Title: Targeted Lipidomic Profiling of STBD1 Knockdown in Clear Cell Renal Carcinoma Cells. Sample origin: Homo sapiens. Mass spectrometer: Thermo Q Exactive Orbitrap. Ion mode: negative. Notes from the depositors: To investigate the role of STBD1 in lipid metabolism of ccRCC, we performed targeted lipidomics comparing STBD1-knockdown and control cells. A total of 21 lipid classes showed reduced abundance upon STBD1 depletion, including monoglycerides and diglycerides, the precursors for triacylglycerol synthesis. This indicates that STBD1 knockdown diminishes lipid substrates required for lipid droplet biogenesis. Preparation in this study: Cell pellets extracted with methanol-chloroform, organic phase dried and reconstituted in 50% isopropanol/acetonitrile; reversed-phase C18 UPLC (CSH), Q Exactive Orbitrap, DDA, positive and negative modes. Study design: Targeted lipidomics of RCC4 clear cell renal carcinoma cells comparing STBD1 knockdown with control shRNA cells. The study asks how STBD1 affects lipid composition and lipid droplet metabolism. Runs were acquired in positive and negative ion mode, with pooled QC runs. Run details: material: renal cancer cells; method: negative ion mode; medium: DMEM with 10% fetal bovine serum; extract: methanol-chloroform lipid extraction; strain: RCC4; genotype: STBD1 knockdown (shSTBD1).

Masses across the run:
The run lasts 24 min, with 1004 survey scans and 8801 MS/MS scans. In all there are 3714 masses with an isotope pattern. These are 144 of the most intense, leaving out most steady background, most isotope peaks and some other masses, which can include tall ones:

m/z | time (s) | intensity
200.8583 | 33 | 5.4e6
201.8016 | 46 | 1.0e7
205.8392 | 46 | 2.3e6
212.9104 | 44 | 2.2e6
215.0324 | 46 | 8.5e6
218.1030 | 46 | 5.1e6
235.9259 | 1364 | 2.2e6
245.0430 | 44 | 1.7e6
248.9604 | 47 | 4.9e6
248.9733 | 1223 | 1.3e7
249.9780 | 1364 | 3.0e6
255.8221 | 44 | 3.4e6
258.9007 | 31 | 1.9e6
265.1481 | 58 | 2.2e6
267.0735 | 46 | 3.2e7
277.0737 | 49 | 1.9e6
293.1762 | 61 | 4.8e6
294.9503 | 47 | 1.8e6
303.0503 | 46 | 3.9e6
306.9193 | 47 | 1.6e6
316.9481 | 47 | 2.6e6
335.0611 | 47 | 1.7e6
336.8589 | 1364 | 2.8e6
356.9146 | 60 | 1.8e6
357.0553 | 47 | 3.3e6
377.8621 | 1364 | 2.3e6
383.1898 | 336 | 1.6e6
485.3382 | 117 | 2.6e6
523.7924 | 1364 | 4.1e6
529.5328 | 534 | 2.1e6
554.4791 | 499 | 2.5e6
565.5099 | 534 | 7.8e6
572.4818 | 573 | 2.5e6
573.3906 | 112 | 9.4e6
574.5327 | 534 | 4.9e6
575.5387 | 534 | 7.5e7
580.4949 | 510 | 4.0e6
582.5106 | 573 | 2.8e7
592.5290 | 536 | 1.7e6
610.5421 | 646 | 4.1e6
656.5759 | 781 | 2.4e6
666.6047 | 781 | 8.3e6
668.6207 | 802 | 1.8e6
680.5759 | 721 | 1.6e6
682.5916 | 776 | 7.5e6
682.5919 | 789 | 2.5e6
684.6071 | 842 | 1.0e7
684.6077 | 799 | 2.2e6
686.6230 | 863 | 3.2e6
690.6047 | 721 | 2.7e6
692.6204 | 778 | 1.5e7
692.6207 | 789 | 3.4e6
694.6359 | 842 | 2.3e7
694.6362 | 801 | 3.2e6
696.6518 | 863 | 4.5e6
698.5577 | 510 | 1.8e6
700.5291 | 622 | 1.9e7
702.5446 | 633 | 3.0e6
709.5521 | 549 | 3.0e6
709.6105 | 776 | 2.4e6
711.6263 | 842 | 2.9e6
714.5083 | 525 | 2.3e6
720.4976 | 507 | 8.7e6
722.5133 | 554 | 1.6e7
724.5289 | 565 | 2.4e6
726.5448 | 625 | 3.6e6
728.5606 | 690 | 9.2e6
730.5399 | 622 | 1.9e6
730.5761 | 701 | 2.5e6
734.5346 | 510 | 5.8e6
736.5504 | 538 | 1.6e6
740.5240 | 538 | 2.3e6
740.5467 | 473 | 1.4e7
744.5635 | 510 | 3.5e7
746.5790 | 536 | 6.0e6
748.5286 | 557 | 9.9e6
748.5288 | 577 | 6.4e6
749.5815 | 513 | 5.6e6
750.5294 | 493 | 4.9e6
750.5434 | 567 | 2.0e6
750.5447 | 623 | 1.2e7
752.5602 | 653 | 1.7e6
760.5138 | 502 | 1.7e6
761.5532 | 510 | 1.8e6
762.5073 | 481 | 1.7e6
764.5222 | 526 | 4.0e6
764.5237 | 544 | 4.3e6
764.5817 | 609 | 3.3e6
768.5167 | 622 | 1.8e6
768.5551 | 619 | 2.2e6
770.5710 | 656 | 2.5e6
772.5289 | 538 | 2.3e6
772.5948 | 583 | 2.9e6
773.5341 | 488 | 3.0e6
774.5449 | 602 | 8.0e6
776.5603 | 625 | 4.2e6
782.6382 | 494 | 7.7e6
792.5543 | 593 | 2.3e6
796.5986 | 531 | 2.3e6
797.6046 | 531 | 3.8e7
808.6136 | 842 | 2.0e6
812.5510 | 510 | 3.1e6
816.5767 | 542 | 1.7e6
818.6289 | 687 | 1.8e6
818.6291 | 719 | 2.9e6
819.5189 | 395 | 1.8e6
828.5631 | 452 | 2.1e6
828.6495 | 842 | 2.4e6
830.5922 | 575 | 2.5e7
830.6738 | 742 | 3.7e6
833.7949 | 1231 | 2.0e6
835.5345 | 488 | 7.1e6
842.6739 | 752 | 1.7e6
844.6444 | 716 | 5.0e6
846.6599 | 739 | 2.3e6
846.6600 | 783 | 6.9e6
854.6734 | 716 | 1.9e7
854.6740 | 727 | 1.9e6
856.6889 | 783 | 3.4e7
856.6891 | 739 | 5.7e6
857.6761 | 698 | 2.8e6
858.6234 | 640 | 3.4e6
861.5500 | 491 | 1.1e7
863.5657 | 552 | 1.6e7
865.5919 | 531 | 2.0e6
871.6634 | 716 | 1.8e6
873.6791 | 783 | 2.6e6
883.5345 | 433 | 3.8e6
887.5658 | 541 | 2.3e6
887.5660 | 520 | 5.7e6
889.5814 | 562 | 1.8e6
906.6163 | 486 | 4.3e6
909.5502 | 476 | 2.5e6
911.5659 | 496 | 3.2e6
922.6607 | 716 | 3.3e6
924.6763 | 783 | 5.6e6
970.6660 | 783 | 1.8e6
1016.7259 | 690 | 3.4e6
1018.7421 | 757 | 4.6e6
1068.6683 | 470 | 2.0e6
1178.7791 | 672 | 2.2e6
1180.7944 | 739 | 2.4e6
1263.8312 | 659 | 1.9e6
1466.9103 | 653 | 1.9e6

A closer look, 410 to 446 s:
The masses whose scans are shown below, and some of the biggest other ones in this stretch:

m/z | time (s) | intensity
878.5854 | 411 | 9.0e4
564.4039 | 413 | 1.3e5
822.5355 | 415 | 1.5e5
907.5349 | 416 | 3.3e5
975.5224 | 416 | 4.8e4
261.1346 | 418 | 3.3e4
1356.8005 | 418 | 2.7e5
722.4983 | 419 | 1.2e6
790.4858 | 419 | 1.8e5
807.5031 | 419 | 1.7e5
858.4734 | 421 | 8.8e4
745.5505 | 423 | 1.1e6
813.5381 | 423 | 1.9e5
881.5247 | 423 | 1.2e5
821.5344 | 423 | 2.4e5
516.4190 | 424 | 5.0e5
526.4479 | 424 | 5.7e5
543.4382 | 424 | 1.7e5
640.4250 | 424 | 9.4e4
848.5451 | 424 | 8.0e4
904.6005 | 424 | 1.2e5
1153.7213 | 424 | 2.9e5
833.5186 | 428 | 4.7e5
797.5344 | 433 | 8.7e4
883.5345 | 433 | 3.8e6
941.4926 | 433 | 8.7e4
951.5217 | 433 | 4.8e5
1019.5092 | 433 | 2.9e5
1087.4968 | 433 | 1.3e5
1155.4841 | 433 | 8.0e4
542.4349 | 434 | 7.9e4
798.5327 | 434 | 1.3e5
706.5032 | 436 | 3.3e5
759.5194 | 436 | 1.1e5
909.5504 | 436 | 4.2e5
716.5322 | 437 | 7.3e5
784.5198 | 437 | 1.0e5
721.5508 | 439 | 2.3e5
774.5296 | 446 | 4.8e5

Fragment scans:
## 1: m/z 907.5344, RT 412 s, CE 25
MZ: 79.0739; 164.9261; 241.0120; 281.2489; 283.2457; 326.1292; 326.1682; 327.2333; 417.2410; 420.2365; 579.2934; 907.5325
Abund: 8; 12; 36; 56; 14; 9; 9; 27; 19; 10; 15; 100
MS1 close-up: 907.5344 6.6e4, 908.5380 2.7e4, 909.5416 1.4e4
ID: The fragments point to phosphatidylinositol: PI 18:1_22:6, C49H81O13P, [M-H]-.
Assigned peaks:
m/z 907.5325 C49H80O13P- precursor
m/z 579.2934 C27H48O11P-
m/z 417.2410 C21H38O6P-
m/z 327.2333 C22H31O2-
m/z 326.1682 C24H22O-•
m/z 326.1292 C16H23O5P-•
m/z 281.2489 C18H33O2-
m/z 241.0120 C6H10O8P-

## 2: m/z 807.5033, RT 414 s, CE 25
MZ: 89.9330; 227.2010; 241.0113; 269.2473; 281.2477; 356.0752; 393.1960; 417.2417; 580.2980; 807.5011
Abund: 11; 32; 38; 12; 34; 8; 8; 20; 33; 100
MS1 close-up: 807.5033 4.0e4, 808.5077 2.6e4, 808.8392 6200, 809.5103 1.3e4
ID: The fragments point to phosphatidylinositol: PI 14:0_18:1, C41H77O13P, [M-H]-.
Assigned peaks:
m/z 807.5011 C41H76O13P- precursor
m/z 417.2417 C21H38O6P-
m/z 281.2477 C18H33O2-
m/z 241.0113 C6H10O8P-
m/z 227.2010 C14H27O2-

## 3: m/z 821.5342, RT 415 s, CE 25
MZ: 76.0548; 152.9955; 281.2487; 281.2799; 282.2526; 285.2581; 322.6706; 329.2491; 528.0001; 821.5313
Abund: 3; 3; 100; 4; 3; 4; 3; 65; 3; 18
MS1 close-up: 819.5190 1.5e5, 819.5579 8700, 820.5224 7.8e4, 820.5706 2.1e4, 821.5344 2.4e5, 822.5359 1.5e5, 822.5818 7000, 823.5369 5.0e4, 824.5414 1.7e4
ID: Lipid: PG 18:1_22:5 (C46H79O10P, [M-H]-).
Assigned peaks:
m/z 821.5313 C46H78O10P- precursor
m/z 329.2491 C22H33O2-
m/z 281.2487 C18H33O2-

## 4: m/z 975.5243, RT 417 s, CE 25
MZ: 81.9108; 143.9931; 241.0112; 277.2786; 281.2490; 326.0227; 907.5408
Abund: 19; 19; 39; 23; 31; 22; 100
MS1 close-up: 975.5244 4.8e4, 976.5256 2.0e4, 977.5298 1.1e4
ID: Comes out with scan 1, and together they fit one molecule, C49H81O13P, as [M-H]- there and [M-H+HCOONa]- here. The ion is then C50H81NaO15P-.

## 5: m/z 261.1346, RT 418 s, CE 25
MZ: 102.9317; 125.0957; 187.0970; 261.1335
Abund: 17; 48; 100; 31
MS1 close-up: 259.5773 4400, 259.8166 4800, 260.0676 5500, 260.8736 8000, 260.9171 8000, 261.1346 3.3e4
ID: Ion formula C12H21O6-; adduct and structure open. (p = 0.97).
Assigned peaks:
m/z 261.1335 C12H21O6- precursor
m/z 187.0970 C9H15O4- (loss of C3H6O2)

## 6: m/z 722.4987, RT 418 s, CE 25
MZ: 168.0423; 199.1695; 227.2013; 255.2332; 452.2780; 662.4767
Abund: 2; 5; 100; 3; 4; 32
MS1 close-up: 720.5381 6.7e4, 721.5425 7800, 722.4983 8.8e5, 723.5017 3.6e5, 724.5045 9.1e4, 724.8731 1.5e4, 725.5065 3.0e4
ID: Lipid: PC 14:0_14:0 (C36H72NO8P, [M+HCOO]-).
Assigned peaks:
m/z 662.4767 C35H69NO8P- (loss of C2H4O2)
m/z 452.2780 C21H43NO7P-
m/z 227.2013 C14H27O2-
m/z 199.1695 C12H23O2-

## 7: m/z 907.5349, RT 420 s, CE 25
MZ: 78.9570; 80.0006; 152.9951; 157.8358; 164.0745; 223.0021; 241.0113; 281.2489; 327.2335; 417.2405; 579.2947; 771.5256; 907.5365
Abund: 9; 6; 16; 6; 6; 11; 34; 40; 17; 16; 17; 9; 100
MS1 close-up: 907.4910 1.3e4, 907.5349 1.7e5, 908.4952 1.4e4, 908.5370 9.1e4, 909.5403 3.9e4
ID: [M-H]- of PI 18:1_22:6, C49H81O13P (rule-based lipid annotation).
Assigned peaks:
m/z 907.5365 C49H80O13P- precursor
m/z 579.2947 C27H48O11P-
m/z 417.2405 C21H38O6P-
m/z 327.2335 C22H31O2-
m/z 281.2489 C18H33O2-
m/z 241.0113 C6H10O8P-
m/z 223.0021 C6H8O7P-
m/z 152.9951 C3H6O5P-

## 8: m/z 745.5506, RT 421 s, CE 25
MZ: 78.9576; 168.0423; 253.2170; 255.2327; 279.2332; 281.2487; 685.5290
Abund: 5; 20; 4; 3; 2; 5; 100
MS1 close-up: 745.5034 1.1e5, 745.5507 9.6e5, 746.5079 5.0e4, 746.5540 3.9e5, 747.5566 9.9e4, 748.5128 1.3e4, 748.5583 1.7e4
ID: sphingomyelin; SM 34:2;O2; C39H77N2O6P; [M+HCOO]-.
Assigned peaks:
m/z 685.5290 C38H74N2O6P- (loss of C2H4O2)
m/z 281.2487 C18H33O2-
m/z 168.0423 C4H11NO4P-

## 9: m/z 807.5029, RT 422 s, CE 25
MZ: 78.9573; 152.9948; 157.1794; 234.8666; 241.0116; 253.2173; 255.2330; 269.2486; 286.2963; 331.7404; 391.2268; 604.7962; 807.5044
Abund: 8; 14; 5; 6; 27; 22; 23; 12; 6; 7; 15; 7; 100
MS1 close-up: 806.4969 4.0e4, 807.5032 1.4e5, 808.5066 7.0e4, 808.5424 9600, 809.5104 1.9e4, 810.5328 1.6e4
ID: phosphatidylinositol; PI 16:0_16:1; C41H77O13P; [M-H]-.
Assigned peaks:
m/z 807.5044 C41H76O13P- precursor
m/z 391.2268 C26H31O3-
m/z 269.2486 C17H33O2-
m/z 255.2330 C16H31O2-
m/z 253.2173 C16H29O2-
m/z 241.0116 C6H10O8P-
m/z 152.9948 C3H6O5P-

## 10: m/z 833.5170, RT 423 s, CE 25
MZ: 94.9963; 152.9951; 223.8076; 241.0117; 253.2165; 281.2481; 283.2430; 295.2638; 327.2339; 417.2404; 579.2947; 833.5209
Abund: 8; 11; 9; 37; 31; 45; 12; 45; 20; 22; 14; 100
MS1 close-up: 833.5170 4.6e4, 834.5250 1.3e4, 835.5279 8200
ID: Fragments are those of a phosphatidylinositol. Mass fits PI 16:1_18:1, C43H79O13P, as [M-H]-.
Assigned peaks:
m/z 833.5209 C43H78O13P- precursor
m/z 579.2947 C27H48O11P-
m/z 417.2404 C21H38O6P-
m/z 327.2339 C22H31O2-
m/z 295.2638 C19H35O2-
m/z 283.2430 C21H31-
m/z 281.2481 C18H33O2-
m/z 253.2165 C16H29O2-
m/z 241.0117 C6H10O8P-
m/z 152.9951 C3H6O5P-

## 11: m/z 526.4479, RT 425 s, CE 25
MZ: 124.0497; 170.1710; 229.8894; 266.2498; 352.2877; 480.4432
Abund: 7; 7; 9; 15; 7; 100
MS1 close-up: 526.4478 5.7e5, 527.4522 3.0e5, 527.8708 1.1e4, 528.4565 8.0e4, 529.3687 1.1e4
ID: Ion formula C31H60NO5-; adduct and structure open. (p = 0.98).
Assigned peaks:
m/z 480.4432 C30H58NO3- (loss of CH2O2)
m/z 266.2498 C17H32NO-

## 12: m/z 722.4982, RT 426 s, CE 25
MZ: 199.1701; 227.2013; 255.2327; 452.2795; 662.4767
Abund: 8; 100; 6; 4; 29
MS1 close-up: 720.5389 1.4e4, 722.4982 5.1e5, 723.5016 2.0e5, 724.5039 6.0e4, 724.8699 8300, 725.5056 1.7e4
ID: [M+HCOO]- of PC 14:0_14:0, C36H72NO8P (rule-based lipid annotation).
Assigned peaks:
m/z 662.4767 C35H69NO8P- (loss of C2H4O2)
m/z 452.2795 C21H43NO7P-
m/z 255.2327 C16H31O2-
m/z 227.2013 C14H27O2-
m/z 199.1701 C12H23O2-

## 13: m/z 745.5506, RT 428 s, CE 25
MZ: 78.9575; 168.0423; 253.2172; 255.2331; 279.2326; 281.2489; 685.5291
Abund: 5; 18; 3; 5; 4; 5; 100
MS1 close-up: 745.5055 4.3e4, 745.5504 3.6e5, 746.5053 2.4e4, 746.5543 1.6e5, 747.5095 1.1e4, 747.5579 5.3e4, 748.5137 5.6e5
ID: Fragments are those of a sphingomyelin. Mass fits SM 34:2;O2, C39H77N2O6P, as [M+HCOO]-.
Assigned peaks:
m/z 685.5291 C38H74N2O6P- (loss of C2H4O2)
m/z 281.2489 C18H33O2-
m/z 279.2326 C18H31O2-
m/z 255.2331 C16H31O2-
m/z 168.0423 C4H11NO4P-

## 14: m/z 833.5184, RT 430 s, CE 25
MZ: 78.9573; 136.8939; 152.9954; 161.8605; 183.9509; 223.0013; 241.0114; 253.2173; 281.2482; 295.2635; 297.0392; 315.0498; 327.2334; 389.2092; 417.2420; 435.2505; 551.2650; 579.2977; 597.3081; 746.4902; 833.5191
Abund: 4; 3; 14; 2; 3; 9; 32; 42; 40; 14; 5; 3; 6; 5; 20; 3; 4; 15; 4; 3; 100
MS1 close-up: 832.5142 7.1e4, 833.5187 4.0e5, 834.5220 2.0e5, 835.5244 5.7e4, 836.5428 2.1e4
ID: Level 3: PI 16:1_18:1 | C43H79O13P | [M-H]-.
Assigned peaks:
m/z 833.5191 C43H78O13P- precursor
m/z 435.2505 C21H40O7P-
m/z 417.2420 C21H38O6P-
m/z 389.2092 C19H34O6P-
m/z 327.2334 C22H31O2-
m/z 295.2635 C19H35O2-
m/z 281.2482 C18H33O2-
m/z 253.2173 C16H29O2-
m/z 241.0114 C6H10O8P-
m/z 223.0013 C6H8O7P-
m/z 152.9954 C3H6O5P-

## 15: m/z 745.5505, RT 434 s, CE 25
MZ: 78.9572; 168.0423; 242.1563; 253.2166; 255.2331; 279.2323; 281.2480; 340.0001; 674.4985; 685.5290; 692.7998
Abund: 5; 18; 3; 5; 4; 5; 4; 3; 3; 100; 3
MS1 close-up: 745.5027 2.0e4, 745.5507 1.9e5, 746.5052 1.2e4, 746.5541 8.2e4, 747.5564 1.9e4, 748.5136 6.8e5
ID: Level 3: SM 34:2;O2 | C39H77N2O6P | [M+HCOO]-.
Assigned peaks:
m/z 685.5290 C38H74N2O6P- (loss of C2H4O2)
m/z 281.2480 C18H33O2-
m/z 279.2323 C18H31O2-
m/z 255.2331 C16H31O2-
m/z 253.2166 C16H29O2-
m/z 168.0423 C4H11NO4P-

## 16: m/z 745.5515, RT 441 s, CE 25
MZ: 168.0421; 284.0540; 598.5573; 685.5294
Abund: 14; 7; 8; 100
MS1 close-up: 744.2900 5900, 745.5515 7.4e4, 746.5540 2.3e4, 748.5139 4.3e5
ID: A weak lead: PE-Cer 36:2;O2, C38H75N2O6P, [M+CH3COO]-. A better scan would help confirm this. (p = 0.55).
Assigned peaks:
m/z 685.5294 C38H74N2O6P- (loss of C2H4O2)
m/z 284.0540 C8H15NO8P-
m/z 168.0421 C8H8O4-•

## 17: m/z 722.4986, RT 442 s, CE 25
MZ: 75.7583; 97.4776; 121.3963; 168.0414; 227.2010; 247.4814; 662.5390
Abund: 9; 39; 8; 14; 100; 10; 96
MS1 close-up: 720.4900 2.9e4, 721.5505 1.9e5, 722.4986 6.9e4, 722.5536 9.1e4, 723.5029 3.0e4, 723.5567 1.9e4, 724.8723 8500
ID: A weak lead: PC 28:0, C36H72NO8P, [M+HCOO]-. Much of the strong signal is not assigned to this ion. The spectrum may be mixed.

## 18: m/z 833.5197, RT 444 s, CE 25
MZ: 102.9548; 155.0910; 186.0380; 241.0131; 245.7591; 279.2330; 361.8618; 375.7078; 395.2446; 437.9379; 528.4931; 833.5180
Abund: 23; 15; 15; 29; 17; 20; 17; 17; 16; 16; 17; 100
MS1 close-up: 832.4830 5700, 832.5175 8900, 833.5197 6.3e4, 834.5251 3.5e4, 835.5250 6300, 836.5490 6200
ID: Best ion formula, uncertain: C43H78O13P-.

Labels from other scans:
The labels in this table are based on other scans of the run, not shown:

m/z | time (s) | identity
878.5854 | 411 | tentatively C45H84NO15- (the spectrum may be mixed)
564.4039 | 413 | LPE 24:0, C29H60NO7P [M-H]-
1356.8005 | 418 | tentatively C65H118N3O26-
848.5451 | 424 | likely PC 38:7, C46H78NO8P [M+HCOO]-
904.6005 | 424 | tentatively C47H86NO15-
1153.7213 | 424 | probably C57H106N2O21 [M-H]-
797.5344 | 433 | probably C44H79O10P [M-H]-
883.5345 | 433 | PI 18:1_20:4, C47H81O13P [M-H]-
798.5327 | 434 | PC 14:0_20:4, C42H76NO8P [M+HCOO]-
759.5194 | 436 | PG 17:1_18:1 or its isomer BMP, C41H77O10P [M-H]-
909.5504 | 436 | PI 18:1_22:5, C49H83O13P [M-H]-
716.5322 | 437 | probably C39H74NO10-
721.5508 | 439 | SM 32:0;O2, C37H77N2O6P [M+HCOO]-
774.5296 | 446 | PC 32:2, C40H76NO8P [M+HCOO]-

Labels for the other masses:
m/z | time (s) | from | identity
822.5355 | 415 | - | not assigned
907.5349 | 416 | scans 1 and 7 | PI 18:1_22:6, C49H81O13P [M-H]-
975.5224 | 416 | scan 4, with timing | probably [M-H+HCOONa]- of the molecule that gives 907.5349 (PI 18:1_22:6)
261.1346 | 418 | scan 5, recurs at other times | C12H21O6- (perhaps background, or a peak's tail)
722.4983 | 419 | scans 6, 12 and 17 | PC 14:0_14:0, C36H72NO8P [M+HCOO]-
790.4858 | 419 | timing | probably [M+HCOO+HCOONa]- of the molecule that gives 722.4983 (PC 14:0_14:0)
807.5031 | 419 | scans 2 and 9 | PI 14:0_18:1, C41H77O13P [M-H]-
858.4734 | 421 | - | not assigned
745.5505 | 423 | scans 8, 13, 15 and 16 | SM 34:2;O2, C39H77N2O6P [M+HCOO]-
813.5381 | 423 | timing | probably [M+HCOO+HCOONa]- of the molecule that gives 745.5505 (SM 34:2;O2)
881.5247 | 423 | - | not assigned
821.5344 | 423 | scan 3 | PG 18:1_22:5 or its isomer BMP, C46H79O10P [M-H]-
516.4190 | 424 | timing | probably [M+Cl]- of the molecule that gives 526.4479 (C30H59NO3)
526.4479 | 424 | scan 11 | C31H60NO5-, which with 516.4190 and 543.4382 fits [M+HCOO]- of C30H59NO3
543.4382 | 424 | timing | probably [M+NO3]- of the molecule that gives 526.4479 (C30H59NO3)
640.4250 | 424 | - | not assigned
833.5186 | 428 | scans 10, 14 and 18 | PI 16:1_18:1, C43H79O13P [M-H]-
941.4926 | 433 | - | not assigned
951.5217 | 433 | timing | probably [M-H+HCOONa]- of the molecule that gives 883.5345 (PI 18:1_20:4)
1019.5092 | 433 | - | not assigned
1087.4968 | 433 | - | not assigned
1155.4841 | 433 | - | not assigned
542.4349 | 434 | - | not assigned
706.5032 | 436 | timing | probably [M+Cl]- of the molecule that gives 716.5322 (C38H73NO8)
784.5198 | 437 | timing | probably [M+HCOO+HCOONa]- of the molecule that gives 716.5322 (C38H73NO8)

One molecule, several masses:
- At 416 s, 2 masses probably come from one molecule, PI 18:1_22:6 (C49H81O13P): 907.5349 [M-H]- and 975.5224 [M-H+HCOONa]-.
- At 419 s, 2 masses probably come from one molecule, PC 14:0_14:0 (C36H72NO8P): 722.4983 [M+HCOO]- and 790.4858 [M+HCOO+HCOONa]-.
- At 423 s, 2 masses probably come from one molecule, SM 34:2;O2 (C39H77N2O6P): 745.5505 [M+HCOO]- and 813.5381 [M+HCOO+HCOONa]-.
- At 424 s, 3 masses probably come from one molecule, C30H59NO3: 526.4479 [M+HCOO]-, 516.4190 [M+Cl]- and 543.4382 [M+NO3]-.
- At 433 s, 2 masses probably come from one molecule, PI 18:1_20:4 (C47H81O13P): 883.5345 [M-H]- and 951.5217 [M-H+HCOONa]-.
- At 437 s, 3 masses probably come from one molecule, C38H73NO8: 716.5322 [M+HCOO]-, 706.5032 [M+Cl]- and 784.5198 [M+HCOO+HCOONa]-.